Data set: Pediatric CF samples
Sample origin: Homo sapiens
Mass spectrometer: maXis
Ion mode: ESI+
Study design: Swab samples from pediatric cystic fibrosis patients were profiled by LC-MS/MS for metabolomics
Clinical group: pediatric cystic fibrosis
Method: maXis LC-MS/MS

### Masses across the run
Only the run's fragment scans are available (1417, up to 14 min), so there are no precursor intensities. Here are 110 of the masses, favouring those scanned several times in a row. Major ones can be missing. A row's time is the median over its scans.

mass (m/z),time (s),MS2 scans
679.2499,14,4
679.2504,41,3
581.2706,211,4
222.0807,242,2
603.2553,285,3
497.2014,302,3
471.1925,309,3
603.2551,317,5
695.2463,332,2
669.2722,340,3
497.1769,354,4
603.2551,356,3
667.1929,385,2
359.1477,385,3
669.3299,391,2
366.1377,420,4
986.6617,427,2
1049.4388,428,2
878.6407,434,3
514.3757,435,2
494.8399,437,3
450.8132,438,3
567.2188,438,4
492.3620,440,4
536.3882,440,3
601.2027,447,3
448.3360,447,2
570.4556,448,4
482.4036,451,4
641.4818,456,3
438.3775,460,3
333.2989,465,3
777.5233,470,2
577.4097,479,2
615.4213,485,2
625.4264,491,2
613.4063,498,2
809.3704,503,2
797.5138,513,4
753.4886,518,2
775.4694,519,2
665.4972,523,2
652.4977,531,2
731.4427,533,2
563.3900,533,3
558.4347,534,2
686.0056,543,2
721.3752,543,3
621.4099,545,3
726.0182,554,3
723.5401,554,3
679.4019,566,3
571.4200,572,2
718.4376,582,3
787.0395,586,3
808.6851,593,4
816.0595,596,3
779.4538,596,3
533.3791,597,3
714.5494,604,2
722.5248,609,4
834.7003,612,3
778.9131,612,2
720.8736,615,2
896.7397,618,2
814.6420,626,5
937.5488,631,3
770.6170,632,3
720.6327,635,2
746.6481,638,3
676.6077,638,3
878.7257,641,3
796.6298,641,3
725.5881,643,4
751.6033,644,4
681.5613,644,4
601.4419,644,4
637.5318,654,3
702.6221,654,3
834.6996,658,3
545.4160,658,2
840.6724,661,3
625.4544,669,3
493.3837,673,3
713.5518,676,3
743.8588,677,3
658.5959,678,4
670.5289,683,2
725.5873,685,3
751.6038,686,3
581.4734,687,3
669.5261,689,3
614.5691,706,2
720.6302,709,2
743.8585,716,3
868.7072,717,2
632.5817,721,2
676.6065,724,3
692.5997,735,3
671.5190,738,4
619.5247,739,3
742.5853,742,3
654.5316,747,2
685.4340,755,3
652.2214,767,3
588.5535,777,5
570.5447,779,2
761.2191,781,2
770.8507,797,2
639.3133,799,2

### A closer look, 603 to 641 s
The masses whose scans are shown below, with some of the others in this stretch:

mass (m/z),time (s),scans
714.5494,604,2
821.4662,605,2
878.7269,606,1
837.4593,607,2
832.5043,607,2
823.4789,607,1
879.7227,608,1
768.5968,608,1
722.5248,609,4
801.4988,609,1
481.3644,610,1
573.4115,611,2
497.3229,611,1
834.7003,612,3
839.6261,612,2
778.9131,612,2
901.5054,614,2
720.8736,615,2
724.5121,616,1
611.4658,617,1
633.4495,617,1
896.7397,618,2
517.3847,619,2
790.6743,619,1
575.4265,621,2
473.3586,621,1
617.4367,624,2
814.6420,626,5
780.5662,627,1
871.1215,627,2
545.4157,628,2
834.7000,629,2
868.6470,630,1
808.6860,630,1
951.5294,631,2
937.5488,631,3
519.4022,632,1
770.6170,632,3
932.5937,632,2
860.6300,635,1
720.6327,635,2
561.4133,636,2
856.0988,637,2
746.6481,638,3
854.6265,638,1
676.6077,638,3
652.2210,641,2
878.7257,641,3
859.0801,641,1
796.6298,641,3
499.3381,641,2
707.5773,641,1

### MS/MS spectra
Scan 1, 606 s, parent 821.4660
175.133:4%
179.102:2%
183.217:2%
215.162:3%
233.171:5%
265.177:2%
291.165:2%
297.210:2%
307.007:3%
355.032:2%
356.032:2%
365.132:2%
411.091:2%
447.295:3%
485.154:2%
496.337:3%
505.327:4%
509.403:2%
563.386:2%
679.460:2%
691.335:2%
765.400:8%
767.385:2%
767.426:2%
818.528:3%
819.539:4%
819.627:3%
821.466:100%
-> Ion formula probably C42H70NaO14+. A better scan would help confirm this.

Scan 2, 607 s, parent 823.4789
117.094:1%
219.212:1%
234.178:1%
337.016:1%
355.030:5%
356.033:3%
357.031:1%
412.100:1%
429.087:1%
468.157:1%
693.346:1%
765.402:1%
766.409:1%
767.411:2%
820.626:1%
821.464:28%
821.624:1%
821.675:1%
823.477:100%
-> Ion formula probably C42H72NaO14+. A better scan would help confirm this.

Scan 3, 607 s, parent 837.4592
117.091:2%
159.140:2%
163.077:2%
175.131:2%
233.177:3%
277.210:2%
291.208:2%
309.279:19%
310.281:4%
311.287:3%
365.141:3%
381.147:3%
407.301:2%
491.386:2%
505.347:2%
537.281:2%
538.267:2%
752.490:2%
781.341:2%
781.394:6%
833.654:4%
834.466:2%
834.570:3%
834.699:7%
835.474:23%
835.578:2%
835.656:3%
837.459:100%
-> Precursor loses C4H8 to 781.394. Fragments with one fitting formula: 117.091 C6H13O2+.

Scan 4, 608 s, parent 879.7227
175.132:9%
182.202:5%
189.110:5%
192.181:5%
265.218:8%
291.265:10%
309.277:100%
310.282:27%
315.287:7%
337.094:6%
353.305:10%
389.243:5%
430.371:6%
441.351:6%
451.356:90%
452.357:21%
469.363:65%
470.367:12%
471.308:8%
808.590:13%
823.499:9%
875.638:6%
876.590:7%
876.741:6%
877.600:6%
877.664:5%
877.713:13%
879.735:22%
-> Ion formula probably C58H96NaO4+. A better scan would help confirm this. Estimated probability 0.82.
Assigned peaks: m/z 469.363 C29H50NaO3+ | m/z 441.351 C33H45+ | m/z 389.243 C25H34NaO2+ | m/z 353.305 C22H41O3+ | m/z 309.277 C20H37O2+ | m/z 291.265 C18H36NaO+ | m/z 175.132 C9H19O3+

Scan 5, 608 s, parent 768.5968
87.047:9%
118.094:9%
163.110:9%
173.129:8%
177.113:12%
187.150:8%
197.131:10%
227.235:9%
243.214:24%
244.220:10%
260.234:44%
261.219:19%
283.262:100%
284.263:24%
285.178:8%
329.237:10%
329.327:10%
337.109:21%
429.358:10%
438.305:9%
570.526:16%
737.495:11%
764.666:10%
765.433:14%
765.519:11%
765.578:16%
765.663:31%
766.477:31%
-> A weak lead: HexCer 38:3;O3, C44H81NO9, [M+H]+.

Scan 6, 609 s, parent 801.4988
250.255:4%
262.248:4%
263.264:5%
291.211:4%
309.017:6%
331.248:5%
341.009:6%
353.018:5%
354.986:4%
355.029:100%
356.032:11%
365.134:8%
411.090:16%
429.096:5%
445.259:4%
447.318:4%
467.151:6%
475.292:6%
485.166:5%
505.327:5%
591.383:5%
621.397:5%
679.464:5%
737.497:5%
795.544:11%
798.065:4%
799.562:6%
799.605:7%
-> Ion formula probably C42H73O14+. A better scan would help confirm this. Estimated probability 0.83.
Assigned peaks: m/z 679.464 C35H67O12+ loss of C7H6O2 | m/z 621.397 C35H57O9+ loss of C7H16O5 | m/z 411.090 C18H19O11+ | m/z 355.029 C14H11O11+ | m/z 331.248 C18H35O5+ | m/z 291.211 C22H27+

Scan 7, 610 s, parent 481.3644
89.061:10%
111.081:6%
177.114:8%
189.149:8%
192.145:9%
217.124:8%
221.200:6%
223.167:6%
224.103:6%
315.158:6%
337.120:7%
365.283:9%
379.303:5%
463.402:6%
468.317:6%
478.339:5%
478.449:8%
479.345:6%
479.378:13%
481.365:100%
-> Ion formula probably C30H50NaO3+. This ion alone may not settle the call.

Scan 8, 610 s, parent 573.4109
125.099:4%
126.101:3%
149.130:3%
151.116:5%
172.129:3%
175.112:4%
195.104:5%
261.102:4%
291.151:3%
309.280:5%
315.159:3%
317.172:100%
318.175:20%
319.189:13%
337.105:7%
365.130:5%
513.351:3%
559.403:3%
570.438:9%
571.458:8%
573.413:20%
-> Ion formula probably C33H58NaO6+. A better scan would help confirm this. Estimated probability 0.79.
Assigned peaks: m/z 573.413 C33H58NaO6+ precursor | m/z 319.189 C19H27O4+ | m/z 317.172 C17H26NaO4+ | m/z 175.112 C12H15O+

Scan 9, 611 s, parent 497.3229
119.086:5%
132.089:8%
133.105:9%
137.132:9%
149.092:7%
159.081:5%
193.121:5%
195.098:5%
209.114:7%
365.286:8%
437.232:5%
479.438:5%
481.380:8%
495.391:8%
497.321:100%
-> Ion formula C29H46NaO5+; adduct and structure open. This ion alone may not settle the call.

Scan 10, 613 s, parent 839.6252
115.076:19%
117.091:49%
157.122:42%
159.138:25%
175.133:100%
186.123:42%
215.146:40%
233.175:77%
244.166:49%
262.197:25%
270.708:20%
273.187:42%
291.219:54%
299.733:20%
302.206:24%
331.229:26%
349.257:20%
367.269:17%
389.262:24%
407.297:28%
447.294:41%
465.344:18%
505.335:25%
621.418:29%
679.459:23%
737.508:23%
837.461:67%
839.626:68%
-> Fragments with one fitting formula: 159.138 C9H19O2+, 157.122 C9H17O2+, 117.091 C6H13O2+.

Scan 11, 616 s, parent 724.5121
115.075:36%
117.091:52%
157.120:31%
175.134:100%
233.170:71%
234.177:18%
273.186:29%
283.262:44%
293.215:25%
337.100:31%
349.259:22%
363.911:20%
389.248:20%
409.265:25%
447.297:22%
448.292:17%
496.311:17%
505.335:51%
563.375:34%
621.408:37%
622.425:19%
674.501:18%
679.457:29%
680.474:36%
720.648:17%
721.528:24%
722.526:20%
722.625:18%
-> Fragments with one fitting formula: 117.091 C6H13O2+, 115.075 C6H11O2+.

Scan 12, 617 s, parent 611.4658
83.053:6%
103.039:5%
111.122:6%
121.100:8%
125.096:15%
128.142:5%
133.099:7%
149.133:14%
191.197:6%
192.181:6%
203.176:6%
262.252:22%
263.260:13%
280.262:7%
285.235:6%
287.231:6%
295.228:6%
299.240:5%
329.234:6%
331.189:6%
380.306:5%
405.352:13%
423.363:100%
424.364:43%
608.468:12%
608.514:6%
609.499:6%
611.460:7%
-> Ion formula probably C39H63O5+. A better scan would help confirm this.

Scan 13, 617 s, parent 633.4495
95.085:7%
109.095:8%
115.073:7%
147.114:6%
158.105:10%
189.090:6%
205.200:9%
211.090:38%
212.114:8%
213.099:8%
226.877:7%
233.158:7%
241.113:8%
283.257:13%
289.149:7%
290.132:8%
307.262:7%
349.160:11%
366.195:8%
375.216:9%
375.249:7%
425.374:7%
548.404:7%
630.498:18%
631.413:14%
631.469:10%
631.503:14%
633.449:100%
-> Ion formula probably C39H62NaO5+. This ion alone may not settle the call.

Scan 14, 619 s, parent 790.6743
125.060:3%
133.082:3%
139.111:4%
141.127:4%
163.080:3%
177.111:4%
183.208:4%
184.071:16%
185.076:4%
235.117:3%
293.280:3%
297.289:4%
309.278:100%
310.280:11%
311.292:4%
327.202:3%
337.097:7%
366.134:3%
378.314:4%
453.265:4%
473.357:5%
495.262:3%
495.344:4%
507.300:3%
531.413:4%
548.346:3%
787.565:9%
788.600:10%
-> Ion C45H92NO9+, likely [M+NH4]+ of C45H88O9; structure open. A better scan would help confirm this. Estimated probability 0.74.
Possible structures for C45H88O9 [M+NH4]+ (probability): CCCCCCCCC=CCCCCCCCC(=O)OCCOCCOCCOCCOCCOCCOCCOCCCCCCCCCCCCC (in silico): 15% | something else: 85%
Assigned peaks: m/z 309.278 C20H37O2+

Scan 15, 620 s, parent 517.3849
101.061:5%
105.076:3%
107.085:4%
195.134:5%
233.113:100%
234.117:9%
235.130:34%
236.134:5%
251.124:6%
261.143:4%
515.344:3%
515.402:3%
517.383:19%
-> Ion formula probably C30H54NaO5+. This ion alone may not settle the call. Estimated probability 0.72.
Assigned peaks: m/z 517.383 C30H54NaO5+ precursor | m/z 251.124 C12H20NaO4+ | m/z 235.130 C12H20NaO3+ | m/z 233.113 C12H18NaO3+ | m/z 107.085 C8H11+

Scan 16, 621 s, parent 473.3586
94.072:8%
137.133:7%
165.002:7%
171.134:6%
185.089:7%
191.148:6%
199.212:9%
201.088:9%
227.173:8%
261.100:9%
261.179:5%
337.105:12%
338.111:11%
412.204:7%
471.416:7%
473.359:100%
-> Ion formula probably C28H50NaO4+. This ion alone may not settle the call.

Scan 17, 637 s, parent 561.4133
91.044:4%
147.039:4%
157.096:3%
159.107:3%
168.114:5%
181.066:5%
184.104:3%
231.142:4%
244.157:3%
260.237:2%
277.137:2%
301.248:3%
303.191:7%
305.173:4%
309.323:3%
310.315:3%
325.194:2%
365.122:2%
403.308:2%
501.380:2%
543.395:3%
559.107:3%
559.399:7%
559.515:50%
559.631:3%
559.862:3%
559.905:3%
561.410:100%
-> Ion formula probably C34H57O6+. A better scan would help confirm this.

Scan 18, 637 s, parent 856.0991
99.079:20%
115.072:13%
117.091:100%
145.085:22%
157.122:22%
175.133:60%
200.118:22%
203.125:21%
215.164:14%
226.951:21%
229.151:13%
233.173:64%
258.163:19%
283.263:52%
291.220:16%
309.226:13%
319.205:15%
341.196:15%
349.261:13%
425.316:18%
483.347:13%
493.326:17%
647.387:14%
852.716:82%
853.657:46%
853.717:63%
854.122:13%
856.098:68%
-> Fragments with one fitting formula: 117.091 C6H13O2+.

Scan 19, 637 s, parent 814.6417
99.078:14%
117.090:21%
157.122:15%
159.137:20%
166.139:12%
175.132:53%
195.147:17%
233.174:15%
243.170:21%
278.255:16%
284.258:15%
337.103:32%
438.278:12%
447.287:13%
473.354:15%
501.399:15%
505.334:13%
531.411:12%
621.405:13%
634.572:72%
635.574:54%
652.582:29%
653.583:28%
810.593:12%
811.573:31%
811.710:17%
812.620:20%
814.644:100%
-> Fragments with one fitting formula: 159.137 C9H19O2+, 157.122 C9H17O2+.

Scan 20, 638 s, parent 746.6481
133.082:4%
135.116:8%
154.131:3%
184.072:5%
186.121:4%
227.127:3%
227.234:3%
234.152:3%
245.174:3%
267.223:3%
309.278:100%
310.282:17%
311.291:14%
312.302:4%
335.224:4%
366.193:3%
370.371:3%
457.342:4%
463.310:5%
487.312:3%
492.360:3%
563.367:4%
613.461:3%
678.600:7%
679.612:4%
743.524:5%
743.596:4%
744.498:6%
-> Ion formula probably C43H88NO8+. This ion alone may not settle the call. Estimated probability 0.59.
Assigned peaks: m/z 678.600 C42H80NO5+ | m/z 309.278 C20H37O2+ | m/z 135.116 C10H15+

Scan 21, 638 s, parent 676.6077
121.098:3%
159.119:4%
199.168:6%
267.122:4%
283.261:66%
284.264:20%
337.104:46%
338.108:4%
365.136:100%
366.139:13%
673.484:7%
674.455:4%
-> Ion formula probably C39H82NO7+.

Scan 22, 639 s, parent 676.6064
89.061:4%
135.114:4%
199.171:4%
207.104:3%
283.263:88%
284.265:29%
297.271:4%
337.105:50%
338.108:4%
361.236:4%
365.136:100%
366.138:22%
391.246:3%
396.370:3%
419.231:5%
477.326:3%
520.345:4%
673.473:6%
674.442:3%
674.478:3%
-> Ion formula probably C39H82NO7+.

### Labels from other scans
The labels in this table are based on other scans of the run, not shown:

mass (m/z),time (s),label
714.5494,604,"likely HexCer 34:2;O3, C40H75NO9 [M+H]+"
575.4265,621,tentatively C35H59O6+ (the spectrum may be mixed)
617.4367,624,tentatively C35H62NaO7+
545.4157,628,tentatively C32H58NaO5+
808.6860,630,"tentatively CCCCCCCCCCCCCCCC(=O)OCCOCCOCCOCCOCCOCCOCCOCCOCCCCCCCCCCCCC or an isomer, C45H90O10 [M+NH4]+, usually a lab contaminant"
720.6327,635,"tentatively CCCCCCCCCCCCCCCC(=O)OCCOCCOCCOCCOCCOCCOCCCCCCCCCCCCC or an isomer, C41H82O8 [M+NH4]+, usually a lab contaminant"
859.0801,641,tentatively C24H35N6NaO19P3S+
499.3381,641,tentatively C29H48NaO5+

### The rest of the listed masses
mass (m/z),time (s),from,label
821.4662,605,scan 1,tentatively C42H70NaO14+
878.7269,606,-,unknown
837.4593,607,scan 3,unknown
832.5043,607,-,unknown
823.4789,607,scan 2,tentatively C42H72NaO14+
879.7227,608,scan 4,tentatively C58H96NaO4+
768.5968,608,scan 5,"tentatively HexCer 38:3;O3, C44H81NO9 [M+H]+"
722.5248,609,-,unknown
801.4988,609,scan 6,tentatively C42H73O14+
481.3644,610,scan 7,tentatively C30H50NaO3+
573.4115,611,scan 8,tentatively C33H58NaO6+
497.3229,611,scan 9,probably C29H46NaO5+
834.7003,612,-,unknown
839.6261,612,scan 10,unknown
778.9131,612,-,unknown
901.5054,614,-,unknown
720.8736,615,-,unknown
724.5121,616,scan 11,unknown
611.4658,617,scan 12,tentatively C39H63O5+
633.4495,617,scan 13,tentatively C39H62NaO5+
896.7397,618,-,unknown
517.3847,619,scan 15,tentatively C30H54NaO5+
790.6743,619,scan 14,probably C45H88O9 [M+NH4]+
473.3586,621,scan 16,tentatively C28H50NaO4+
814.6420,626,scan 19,unknown
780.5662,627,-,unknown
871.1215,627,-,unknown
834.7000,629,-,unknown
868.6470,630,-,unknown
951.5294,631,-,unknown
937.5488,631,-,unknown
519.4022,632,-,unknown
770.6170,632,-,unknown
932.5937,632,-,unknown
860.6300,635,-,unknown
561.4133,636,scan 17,tentatively C34H57O6+
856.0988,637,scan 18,unknown
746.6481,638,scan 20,tentatively C43H88NO8+
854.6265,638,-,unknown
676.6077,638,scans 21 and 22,tentatively C39H82NO7+
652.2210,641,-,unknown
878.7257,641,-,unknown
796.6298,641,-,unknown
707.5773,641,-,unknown